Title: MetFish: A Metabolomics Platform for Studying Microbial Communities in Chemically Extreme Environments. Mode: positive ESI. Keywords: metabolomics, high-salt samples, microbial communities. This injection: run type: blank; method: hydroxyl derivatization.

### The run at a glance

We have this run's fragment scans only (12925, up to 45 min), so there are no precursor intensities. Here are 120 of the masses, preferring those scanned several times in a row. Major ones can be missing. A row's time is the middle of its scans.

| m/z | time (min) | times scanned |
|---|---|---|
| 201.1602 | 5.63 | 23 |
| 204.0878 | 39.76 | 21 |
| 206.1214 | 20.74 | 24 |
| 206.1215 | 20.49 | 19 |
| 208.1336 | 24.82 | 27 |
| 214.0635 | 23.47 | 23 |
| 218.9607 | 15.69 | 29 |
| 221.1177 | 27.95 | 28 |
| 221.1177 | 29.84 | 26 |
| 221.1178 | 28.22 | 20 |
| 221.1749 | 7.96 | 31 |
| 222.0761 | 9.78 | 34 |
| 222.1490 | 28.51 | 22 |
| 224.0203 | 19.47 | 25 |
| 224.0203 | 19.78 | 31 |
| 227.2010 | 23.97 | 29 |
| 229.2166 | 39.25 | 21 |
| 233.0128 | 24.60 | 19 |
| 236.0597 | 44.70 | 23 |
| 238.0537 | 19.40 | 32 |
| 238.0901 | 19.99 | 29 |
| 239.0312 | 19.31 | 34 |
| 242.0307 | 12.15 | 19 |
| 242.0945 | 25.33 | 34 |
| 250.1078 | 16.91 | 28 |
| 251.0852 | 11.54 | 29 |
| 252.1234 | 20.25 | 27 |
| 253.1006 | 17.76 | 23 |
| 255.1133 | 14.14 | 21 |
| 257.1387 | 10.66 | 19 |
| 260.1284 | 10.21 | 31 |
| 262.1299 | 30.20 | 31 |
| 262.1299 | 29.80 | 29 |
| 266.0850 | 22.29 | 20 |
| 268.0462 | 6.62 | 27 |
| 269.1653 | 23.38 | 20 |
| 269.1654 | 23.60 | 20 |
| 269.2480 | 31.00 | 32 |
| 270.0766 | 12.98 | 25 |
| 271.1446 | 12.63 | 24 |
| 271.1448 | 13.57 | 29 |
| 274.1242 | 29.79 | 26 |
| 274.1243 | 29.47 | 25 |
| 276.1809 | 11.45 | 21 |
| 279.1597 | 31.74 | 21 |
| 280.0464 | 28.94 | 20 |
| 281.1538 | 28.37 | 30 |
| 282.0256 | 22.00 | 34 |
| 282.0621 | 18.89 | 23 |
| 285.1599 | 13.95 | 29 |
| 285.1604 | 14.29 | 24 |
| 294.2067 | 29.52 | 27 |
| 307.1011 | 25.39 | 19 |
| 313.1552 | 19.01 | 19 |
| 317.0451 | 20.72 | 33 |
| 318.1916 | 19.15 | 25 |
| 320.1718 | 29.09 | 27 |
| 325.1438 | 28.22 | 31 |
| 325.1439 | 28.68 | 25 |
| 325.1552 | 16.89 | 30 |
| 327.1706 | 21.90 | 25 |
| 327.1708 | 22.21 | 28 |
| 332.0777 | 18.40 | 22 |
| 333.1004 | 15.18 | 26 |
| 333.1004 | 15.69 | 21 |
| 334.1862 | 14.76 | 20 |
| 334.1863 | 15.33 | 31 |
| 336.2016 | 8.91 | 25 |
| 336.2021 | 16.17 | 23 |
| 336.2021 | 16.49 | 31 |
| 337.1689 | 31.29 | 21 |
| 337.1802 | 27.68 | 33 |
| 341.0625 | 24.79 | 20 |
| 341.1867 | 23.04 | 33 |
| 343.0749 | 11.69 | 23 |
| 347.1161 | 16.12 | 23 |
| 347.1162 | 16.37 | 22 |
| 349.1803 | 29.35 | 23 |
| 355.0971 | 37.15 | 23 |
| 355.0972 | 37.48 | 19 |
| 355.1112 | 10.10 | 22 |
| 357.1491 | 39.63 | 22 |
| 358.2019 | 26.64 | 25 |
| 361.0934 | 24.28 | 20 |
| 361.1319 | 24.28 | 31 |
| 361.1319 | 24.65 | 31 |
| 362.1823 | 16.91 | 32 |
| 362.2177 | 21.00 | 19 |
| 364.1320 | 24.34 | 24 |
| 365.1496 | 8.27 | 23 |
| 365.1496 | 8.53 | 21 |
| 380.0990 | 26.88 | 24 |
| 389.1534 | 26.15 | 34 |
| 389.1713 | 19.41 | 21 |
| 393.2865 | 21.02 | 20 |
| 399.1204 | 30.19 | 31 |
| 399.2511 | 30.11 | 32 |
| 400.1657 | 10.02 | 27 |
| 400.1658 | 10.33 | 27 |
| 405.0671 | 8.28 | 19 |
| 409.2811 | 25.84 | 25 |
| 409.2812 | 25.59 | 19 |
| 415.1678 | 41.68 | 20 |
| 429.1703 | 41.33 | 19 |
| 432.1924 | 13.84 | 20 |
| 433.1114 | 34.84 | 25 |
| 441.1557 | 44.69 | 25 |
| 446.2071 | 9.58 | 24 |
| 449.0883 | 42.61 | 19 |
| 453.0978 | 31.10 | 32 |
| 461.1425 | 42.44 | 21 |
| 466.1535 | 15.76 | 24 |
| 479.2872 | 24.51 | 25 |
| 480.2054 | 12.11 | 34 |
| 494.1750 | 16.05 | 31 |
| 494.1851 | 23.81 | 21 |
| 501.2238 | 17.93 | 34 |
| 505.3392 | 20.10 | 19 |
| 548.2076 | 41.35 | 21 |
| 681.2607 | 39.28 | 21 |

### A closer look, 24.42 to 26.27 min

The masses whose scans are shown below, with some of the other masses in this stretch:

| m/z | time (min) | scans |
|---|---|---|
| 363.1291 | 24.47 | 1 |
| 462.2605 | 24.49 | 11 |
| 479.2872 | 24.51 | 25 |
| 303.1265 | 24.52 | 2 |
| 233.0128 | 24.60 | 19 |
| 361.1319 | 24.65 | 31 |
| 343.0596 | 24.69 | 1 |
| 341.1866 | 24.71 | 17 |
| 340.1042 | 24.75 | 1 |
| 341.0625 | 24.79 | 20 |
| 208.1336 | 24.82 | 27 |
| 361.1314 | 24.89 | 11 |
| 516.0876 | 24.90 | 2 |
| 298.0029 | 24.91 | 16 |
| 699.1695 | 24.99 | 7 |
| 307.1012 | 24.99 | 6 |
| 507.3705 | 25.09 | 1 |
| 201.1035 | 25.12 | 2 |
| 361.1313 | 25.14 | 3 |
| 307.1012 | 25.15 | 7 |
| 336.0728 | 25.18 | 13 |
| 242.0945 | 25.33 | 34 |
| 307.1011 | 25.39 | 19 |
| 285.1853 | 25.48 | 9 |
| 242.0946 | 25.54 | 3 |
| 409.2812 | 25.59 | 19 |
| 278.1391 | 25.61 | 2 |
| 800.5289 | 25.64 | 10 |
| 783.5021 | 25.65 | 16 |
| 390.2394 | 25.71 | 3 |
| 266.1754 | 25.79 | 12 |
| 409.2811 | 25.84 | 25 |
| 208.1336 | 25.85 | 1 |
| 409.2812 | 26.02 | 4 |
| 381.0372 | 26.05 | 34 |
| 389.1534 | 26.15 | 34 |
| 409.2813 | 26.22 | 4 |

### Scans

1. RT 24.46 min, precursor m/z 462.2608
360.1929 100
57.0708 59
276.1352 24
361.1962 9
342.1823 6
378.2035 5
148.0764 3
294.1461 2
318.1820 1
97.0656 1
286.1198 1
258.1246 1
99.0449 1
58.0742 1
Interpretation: Ion formula probably C24H36N3O6+. Estimated probability 0.50.
Annotated peaks:
- 378.2035 C19H28N3O5+ (C5H8O lost)
- 360.1929 C19H26N3O4+
- 342.1823 C19H24N3O3+
- 276.1352 C14H18N3O3+
- 57.0708 C4H9+

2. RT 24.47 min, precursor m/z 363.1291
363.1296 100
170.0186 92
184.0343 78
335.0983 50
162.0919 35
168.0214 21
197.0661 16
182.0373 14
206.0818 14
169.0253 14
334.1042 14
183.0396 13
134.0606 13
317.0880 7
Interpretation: Ion formula probably C19H22ClN2O3+. The selected precursor is its M+2 isotope peak.

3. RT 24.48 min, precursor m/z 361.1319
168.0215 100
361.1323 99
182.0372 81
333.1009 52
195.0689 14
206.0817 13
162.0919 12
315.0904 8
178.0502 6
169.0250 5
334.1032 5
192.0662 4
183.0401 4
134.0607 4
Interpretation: Likely formula C19H21ClN2O3 ([M+H]+, ion C19H22ClN2O3+). Estimated probability 0.93. Class: Benzene and substituted derivatives.
Annotated peaks:
- 361.1323 precursor
- 333.1009 C17H18ClN2O3+ (C2H4 lost)
- 315.0904 C17H16ClN2O2+ (C2H6O lost)
- 206.0817 C11H12NO3+
- 195.0689 C10H12ClN2+
- 192.0662 C10H10NO3+
- 182.0372 C9H9ClNO+
- 178.0502 C9H8NO3+
- 168.0215 C8H7ClNO+
- 162.0919 C10H12NO+
Candidates for C19H21ClN2O3 [M+H]+, with the chance of each:
- CCOC(=O)c1ccc(N(C)C(=O)c2ccc(N(C)C)c(Cl)c2)cc1 (in silico): 16%
- not listed: 84%

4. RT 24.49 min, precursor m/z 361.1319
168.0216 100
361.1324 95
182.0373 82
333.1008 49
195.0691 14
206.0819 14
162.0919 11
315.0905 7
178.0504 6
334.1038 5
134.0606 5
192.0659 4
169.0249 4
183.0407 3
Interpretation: Likely formula C19H21ClN2O3 ([M+H]+, ion C19H22ClN2O3+). Estimated probability 0.93. Class: Benzene and substituted derivatives.
Annotated peaks:
- 361.1324 precursor
- 333.1008 C17H18ClN2O3+ (C2H4 lost)
- 315.0905 C17H16ClN2O2+ (C2H6O lost)
- 206.0819 C11H12NO3+
- 195.0691 C10H12ClN2+
- 192.0659 C10H10NO3+
- 182.0373 C9H9ClNO+
- 178.0504 C9H8NO3+
- 168.0216 C8H7ClNO+
- 162.0919 C10H12NO+
- 134.0606 C8H8NO+
Candidates for C19H21ClN2O3 [M+H]+, with the chance of each:
- CCOC(=O)c1ccc(N(C)C(=O)c2ccc(N(C)C)c(Cl)c2)cc1 (in silico): 16%
- not listed: 84%

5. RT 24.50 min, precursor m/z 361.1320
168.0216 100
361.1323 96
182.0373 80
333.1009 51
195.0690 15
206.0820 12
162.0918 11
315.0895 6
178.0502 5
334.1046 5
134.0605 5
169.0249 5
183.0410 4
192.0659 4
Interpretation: Likely formula C19H21ClN2O3 ([M+H]+, ion C19H22ClN2O3+). Estimated probability 0.93. Class: Benzene and substituted derivatives.
Annotated peaks:
- 361.1323 precursor
- 333.1009 C17H18ClN2O3+ (C2H4 lost)
- 206.0820 C11H12NO3+
- 195.0690 C10H12ClN2+
- 182.0373 C9H9ClNO+
- 178.0502 C9H8NO3+
- 168.0216 C8H7ClNO+
- 162.0918 C10H12NO+
- 134.0605 C8H8NO+
Candidates for C19H21ClN2O3 [M+H]+, with the chance of each:
- CCOC(=O)c1ccc(N(C)C(=O)c2ccc(N(C)C)c(Cl)c2)cc1 (in silico): 16%
- not listed: 84%

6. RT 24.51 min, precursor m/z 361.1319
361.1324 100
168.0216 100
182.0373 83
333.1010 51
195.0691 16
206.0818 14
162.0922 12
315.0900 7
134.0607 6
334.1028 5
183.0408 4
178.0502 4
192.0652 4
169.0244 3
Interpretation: Likely formula C19H21ClN2O3 ([M+H]+, ion C19H22ClN2O3+). Estimated probability 0.93. Class: Benzene and substituted derivatives.
Annotated peaks:
- 361.1324 precursor
- 333.1010 C17H18ClN2O3+ (C2H4 lost)
- 206.0818 C11H12NO3+
- 195.0691 C10H12ClN2+
- 182.0373 C9H9ClNO+
- 178.0502 C9H8NO3+
- 168.0216 C8H7ClNO+
- 162.0922 C10H12NO+
- 134.0607 C8H8NO+
Candidates for C19H21ClN2O3 [M+H]+, with the chance of each:
- CCOC(=O)c1ccc(N(C)C(=O)c2ccc(N(C)C)c(Cl)c2)cc1 (in silico): 16%
- not listed: 84%

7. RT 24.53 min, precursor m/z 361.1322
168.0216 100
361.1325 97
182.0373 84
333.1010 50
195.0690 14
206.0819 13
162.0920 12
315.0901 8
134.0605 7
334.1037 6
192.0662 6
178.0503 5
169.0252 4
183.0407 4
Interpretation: Likely formula C19H21ClN2O3 ([M+H]+, ion C19H22ClN2O3+). Estimated probability 0.93. Class: Benzene and substituted derivatives.
Annotated peaks:
- 361.1325 precursor
- 333.1010 C17H18ClN2O3+ (C2H4 lost)
- 315.0901 C17H16ClN2O2+ (C2H6O lost)
- 206.0819 C11H12NO3+
- 195.0690 C10H12ClN2+
- 192.0662 C10H10NO3+
- 182.0373 C9H9ClNO+
- 178.0503 C9H8NO3+
- 168.0216 C8H7ClNO+
- 162.0920 C10H12NO+
- 134.0605 C8H8NO+
Candidates for C19H21ClN2O3 [M+H]+, with the chance of each:
- CCOC(=O)c1ccc(N(C)C(=O)c2ccc(N(C)C)c(Cl)c2)cc1 (in silico): 16%
- not listed: 84%

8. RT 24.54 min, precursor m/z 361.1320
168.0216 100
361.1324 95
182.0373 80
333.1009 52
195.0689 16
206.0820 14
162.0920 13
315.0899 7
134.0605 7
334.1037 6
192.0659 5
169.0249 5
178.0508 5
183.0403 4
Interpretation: Likely formula C19H21ClN2O3 ([M+H]+, ion C19H22ClN2O3+). Estimated probability 0.93. Class: Benzene and substituted derivatives.
Annotated peaks:
- 361.1324 precursor
- 333.1009 C17H18ClN2O3+ (C2H4 lost)
- 206.0820 C11H12NO3+
- 195.0689 C10H12ClN2+
- 192.0659 C10H10NO3+
- 182.0373 C9H9ClNO+
- 178.0508 C9H8NO3+
- 168.0216 C8H7ClNO+
- 162.0920 C10H12NO+
- 134.0605 C8H8NO+
Candidates for C19H21ClN2O3 [M+H]+, with the chance of each:
- CCOC(=O)c1ccc(N(C)C(=O)c2ccc(N(C)C)c(Cl)c2)cc1 (in silico): 16%
- not listed: 84%

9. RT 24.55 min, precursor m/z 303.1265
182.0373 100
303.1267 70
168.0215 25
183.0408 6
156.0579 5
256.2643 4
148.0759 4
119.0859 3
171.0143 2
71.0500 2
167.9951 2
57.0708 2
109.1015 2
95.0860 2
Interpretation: Likely formula C17H19ClN2O ([M+H]+, ion C17H20ClN2O+). Estimated probability 0.91. Class: Benzene and substituted derivatives.
Annotated peaks:
- 303.1267 precursor
- 182.0373 C9H9ClNO+
- 168.0215 C8H7ClNO+
- 156.0579 C8H11ClN+

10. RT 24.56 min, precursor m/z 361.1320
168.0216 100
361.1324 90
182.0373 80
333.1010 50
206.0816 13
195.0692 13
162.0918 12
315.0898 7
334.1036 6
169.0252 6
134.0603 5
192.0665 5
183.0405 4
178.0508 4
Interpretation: Likely formula C19H21ClN2O3 ([M+H]+, ion C19H22ClN2O3+). Estimated probability 0.93. Class: Benzene and substituted derivatives.
Annotated peaks:
- 361.1324 precursor
- 333.1010 C17H18ClN2O3+ (C2H4 lost)
- 206.0816 C11H12NO3+
- 195.0692 C10H12ClN2+
- 192.0665 C10H10NO3+
- 182.0373 C9H9ClNO+
- 178.0508 C9H8NO3+
- 168.0216 C8H7ClNO+
- 162.0918 C10H12NO+
- 134.0603 C8H8NO+
Candidates for C19H21ClN2O3 [M+H]+, with the chance of each:
- CCOC(=O)c1ccc(N(C)C(=O)c2ccc(N(C)C)c(Cl)c2)cc1 (in silico): 16%
- not listed: 84%

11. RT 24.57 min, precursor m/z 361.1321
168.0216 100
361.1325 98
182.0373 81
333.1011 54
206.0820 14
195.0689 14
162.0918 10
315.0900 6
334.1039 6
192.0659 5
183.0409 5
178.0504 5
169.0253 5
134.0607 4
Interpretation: Likely formula C19H21ClN2O3 ([M+H]+, ion C19H22ClN2O3+). Estimated probability 0.93. Class: Benzene and substituted derivatives.
Annotated peaks:
- 361.1325 precursor
- 333.1011 C17H18ClN2O3+ (C2H4 lost)
- 206.0820 C11H12NO3+
- 195.0689 C10H12ClN2+
- 192.0659 C10H10NO3+
- 182.0373 C9H9ClNO+
- 178.0504 C9H8NO3+
- 168.0216 C8H7ClNO+
- 162.0918 C10H12NO+
- 134.0607 C8H8NO+
Candidates for C19H21ClN2O3 [M+H]+, with the chance of each:
- CCOC(=O)c1ccc(N(C)C(=O)c2ccc(N(C)C)c(Cl)c2)cc1 (in silico): 16%
- not listed: 84%

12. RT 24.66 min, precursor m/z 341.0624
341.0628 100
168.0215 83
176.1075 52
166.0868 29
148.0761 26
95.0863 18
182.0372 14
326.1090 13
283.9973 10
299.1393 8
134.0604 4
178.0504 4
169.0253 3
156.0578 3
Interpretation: Ion formula probably C16H16Cl2FN2O+. Estimated probability 0.53.
Annotated peaks:
- 341.0628 precursor
- 182.0372 C9H9ClNO+
- 176.1075 C11H14NO+
- 168.0215 C8H7ClNO+
- 148.0761 C9H10NO+
- 134.0604 C8H8NO+
- 95.0863 C7H11+

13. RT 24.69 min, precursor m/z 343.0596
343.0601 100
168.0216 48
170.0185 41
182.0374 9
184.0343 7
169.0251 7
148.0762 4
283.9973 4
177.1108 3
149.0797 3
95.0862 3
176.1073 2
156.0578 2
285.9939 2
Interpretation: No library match. Ranked ion formulas (unconfirmed): C13H15N2O7S+, score 0.50. Low-mass fragments fit 95.0862 C7H11+.

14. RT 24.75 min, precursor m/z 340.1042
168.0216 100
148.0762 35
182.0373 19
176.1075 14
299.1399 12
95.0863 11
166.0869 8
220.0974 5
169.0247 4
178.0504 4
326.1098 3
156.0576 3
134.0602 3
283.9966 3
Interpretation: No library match. Ranked ion formulas (unconfirmed): C15H18NO8+, score 0.66. Top candidate: [M+H]+ of C15H17NO8. Under C15H18NO8+: fragment formulas: 220.0974 C12H14NO3+, 176.1075 C11H14NO+, 166.0869 C9H12NO2+, 148.0762 C9H10NO+, 95.0863 C7H11+.

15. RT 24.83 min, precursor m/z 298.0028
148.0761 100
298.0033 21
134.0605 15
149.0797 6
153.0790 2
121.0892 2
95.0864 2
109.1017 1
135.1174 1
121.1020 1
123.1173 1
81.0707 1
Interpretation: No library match. Ranked ion formulas (unconfirmed): C13H10Cl2NO3+, score 0.25.

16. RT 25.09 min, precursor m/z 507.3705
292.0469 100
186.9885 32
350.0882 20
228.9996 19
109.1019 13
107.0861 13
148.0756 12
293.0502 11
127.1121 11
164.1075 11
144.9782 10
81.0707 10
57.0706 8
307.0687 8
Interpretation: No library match. No confident formula. Low-mass fragments fit 109.1019 C8H13+, 107.0861 C8H11+, 81.0707 C6H9+, 57.0706 C4H9+.

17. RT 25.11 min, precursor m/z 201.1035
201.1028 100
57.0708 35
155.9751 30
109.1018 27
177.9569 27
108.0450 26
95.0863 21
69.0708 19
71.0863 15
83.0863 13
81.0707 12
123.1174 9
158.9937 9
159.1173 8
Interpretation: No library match. No confident formula. Low-mass fragments fit 123.1174 C9H15+, 109.1018 C8H13+, 108.0450 C6H6NO+, 95.0863 C7H11+, 83.0863 C6H11+, 81.0707 C6H9+, 71.0863 C5H11+, 69.0708 C5H9+, 57.0708 C4H9+.

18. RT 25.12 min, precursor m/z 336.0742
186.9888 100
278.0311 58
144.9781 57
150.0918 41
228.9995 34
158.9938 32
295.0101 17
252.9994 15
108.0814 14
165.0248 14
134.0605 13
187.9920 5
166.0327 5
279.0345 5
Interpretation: Ion formula probably C16H18NO3S2+. Estimated probability 0.57.
Annotated peaks:
- 278.0311 C13H12NO2S2+ (C3H6O lost)
- 252.9994 C11H9O3S2+ (C5H9N lost)
- 228.9995 C9H9O3S2+
- 186.9888 C7H7O2S2+
- 166.0327 C8H8NOS+
- 165.0248 C8H7NOS+•
- 158.9938 C6H7OS2+
- 150.0918 C9H12NO+
- 144.9781 C5H5OS2+
- 134.0605 C8H8NO+
- 108.0814 C7H10N+

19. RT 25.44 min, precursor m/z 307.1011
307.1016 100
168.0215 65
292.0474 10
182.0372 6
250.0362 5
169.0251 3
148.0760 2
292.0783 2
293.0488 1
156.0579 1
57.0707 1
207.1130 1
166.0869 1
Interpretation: Likely formula C16H16ClFN2O ([M+H]+, ion C16H17ClFN2O+). Estimated probability 0.76.
Annotated peaks:
- 307.1016 precursor
- 182.0372 C9H9ClNO+
- 168.0215 C8H7ClNO+

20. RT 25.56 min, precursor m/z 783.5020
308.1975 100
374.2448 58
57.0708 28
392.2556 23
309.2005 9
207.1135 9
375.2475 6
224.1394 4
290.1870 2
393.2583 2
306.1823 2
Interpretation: Ion formula probably C42H67N6O8+. Another ion of the same compound would help confirm this. Estimated probability 0.66.
Annotated peaks:
- 207.1135 C11H15N2O2+
- 57.0708 C4H9+

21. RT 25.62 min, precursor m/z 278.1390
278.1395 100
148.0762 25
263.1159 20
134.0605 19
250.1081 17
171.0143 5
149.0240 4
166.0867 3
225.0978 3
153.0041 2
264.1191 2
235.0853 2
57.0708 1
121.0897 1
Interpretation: Likely formula C15H19NO4 ([M+H]+, ion C15H20NO4+). Estimated probability 0.91. Class: Benzene and substituted derivatives.
Annotated peaks:
- 278.1395 precursor
- 263.1159 C14H17NO4+•
- 250.1081 C13H16NO4+ (C2H4 lost)
- 166.0867 C9H12NO2+
- 149.0240 C8H5O3+
- 148.0762 C9H10NO+
- 134.0605 C8H8NO+
- 57.0708 C4H9+

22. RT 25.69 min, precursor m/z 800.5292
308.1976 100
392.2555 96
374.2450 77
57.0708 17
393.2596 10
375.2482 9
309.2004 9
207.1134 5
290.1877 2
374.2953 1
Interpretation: Likely formula C21H33N3O4 ([2M+NH4]+, ion C42H70N7O8+). Another ion of the same compound would help confirm this. Estimated probability 0.70.
Annotated peaks:
- 207.1134 C11H15N2O2+
- 57.0708 C4H9+

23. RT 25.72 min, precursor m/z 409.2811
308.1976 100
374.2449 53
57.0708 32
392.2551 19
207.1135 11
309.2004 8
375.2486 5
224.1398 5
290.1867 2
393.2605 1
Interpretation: Ion formula probably C21H37N4O4+. Estimated probability 0.57.
Annotated peaks:
- 374.2449 C21H32N3O3+ (H2O + NH3 lost)
- 308.1976 C16H26N3O3+
- 224.1398 C11H18N3O2+
- 207.1135 C11H15N2O2+
- 57.0708 C4H9+

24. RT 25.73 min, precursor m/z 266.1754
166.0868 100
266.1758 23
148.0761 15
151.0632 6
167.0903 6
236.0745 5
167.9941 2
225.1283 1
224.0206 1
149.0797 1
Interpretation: [M+H]+ of C15H23NO3; a weak lead is 6-hydroxyhexyl 4-(dimethylamino)benzoate, CN(C)c1ccc(C(=O)OCCCCCCO)cc1 or something close to it. Estimated probability 0.50. Class: Benzene and substituted derivatives.
Annotated peaks:
- 266.1758 precursor
- 166.0868 C9H12NO2+
- 148.0761 C9H10NO+
Candidates for C15H23NO3 [M+H]+, with the chance of each:
- 6-hydroxyhexyl 4-(dimethylamino)benzoate, CN(C)c1ccc(C(=O)OCCCCCCO)cc1: 28%
- 2-butoxyethyl 4-(dimethylamino)benzoate, CCCCOCCOC(=O)c1ccc(N(C)C)cc1: 14%
- CN(C)c1ccc(C(=O)OC(C)(C)C(C)(C)O)cc1 (in silico): 5%
- not listed: 53%

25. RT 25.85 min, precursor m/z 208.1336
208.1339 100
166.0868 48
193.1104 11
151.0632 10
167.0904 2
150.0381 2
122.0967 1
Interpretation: Ion formula C12H18NO2+; adduct and structure open. Estimated probability 0.99.
Annotated peaks:
- 208.1339 precursor
- 193.1104 C11H15NO2+•
- 166.0868 C9H12NO2+ (C3H6 lost)
- 151.0632 C8H9NO2+•

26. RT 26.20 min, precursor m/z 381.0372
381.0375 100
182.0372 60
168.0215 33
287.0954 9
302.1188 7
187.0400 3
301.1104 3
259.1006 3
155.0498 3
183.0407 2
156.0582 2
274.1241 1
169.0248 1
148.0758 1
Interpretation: Ion formula probably C17H19BrClN2O+. Estimated probability 0.53.
Annotated peaks:
- 381.0375 precursor
- 302.1188 C17H19ClN2O+•
- 287.0954 C16H16ClN2O+ (CH3Br lost)
- 259.1006 C15H16ClN2+
- 182.0372 C9H9ClNO+
- 168.0215 C8H7ClNO+
- 155.0498 C11H7O+

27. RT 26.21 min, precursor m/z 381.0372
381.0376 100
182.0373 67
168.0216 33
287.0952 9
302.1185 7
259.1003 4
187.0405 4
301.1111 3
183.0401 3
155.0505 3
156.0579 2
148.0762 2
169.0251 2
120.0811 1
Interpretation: Ion formula probably C17H19BrClN2O+. Estimated probability 0.53.
Annotated peaks:
- 381.0376 precursor
- 301.1111 C17H18ClN2O+ (HBr lost)
- 287.0952 C16H16ClN2O+ (CH3Br lost)
- 259.1003 C15H16ClN2+
- 182.0373 C9H9ClNO+
- 168.0216 C8H7ClNO+
- 155.0505 C11H7O+

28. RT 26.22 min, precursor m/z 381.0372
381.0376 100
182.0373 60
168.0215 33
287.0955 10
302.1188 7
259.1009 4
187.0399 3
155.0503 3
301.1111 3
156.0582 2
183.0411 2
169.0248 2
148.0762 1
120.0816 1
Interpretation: Ion formula probably C17H19BrClN2O+. Estimated probability 0.53.
Annotated peaks:
- 381.0376 precursor
- 302.1188 C17H19ClN2O+•
- 301.1111 C17H18ClN2O+ (HBr lost)
- 287.0955 C16H16ClN2O+ (CH3Br lost)
- 259.1009 C15H16ClN2+
- 182.0373 C9H9ClNO+
- 168.0215 C8H7ClNO+
- 155.0503 C11H7O+

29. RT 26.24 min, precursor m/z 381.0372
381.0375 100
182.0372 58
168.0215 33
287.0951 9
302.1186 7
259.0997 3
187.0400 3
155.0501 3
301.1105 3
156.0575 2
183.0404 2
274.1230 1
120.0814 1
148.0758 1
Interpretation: Ion formula probably C17H19BrClN2O+. Estimated probability 0.53.
Annotated peaks:
- 381.0375 precursor
- 182.0372 C9H9ClNO+
- 168.0215 C8H7ClNO+
- 155.0501 C11H7O+

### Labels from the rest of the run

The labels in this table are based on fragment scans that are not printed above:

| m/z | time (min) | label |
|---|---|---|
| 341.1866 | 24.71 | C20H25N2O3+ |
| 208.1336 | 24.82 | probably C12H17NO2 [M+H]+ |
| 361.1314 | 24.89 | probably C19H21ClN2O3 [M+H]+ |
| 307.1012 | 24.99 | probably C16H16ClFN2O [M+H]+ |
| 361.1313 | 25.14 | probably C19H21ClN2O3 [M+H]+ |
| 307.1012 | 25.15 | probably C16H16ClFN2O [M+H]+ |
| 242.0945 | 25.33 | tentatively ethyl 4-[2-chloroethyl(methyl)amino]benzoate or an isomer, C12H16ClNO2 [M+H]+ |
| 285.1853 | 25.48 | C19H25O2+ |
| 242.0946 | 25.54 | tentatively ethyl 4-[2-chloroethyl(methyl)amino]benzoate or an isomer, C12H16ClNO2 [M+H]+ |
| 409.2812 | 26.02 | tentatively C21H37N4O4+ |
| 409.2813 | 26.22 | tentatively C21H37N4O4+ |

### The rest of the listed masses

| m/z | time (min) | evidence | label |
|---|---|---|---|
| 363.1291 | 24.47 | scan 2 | perhaps an isotope peak of C19H22ClN2O3+ |
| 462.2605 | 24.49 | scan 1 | tentatively C24H36N3O6+ |
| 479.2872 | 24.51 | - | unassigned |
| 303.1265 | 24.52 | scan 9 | probably C17H19ClN2O [M+H]+ |
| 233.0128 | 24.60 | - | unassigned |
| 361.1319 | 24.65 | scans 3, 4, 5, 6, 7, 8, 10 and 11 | probably C19H21ClN2O3 [M+H]+ |
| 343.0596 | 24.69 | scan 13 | unassigned |
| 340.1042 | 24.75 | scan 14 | unassigned |
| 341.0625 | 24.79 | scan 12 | tentatively C16H16Cl2FN2O+ |
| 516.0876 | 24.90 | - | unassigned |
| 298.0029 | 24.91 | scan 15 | unassigned |
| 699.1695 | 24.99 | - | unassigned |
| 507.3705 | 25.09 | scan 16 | unassigned |
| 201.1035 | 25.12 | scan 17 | unassigned |
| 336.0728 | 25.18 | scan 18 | tentatively C16H18NO3S2+ |
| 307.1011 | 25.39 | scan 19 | probably C16H16ClFN2O [M+H]+ |
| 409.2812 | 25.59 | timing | probably [M+NH4]+ of the molecule that gives 800.5289 (C21H33N3O4) |
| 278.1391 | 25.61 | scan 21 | probably C15H19NO4 [M+H]+ |
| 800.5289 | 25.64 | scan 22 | probably C21H33N3O4 [2M+NH4]+ |
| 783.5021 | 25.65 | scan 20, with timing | probably [2M+H]+ of the molecule that gives 800.5289 (C21H33N3O4) |
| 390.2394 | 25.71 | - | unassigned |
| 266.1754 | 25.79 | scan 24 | tentatively 6-hydroxyhexyl 4-(dimethylamino)benzoate or an isomer, C15H23NO3 [M+H]+ |
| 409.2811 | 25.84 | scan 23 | tentatively C21H37N4O4+ |
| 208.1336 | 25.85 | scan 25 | C12H18NO2+ |
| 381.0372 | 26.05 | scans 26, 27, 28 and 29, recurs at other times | tentatively C17H19BrClN2O+ (perhaps background, or a peak's tail) |
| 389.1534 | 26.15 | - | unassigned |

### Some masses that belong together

- At 25.64 min, 3 masses probably come from one molecule, C21H33N3O4: 800.5289 [2M+NH4]+, 409.2812 [M+NH4]+ and 783.5021 [2M+H]+.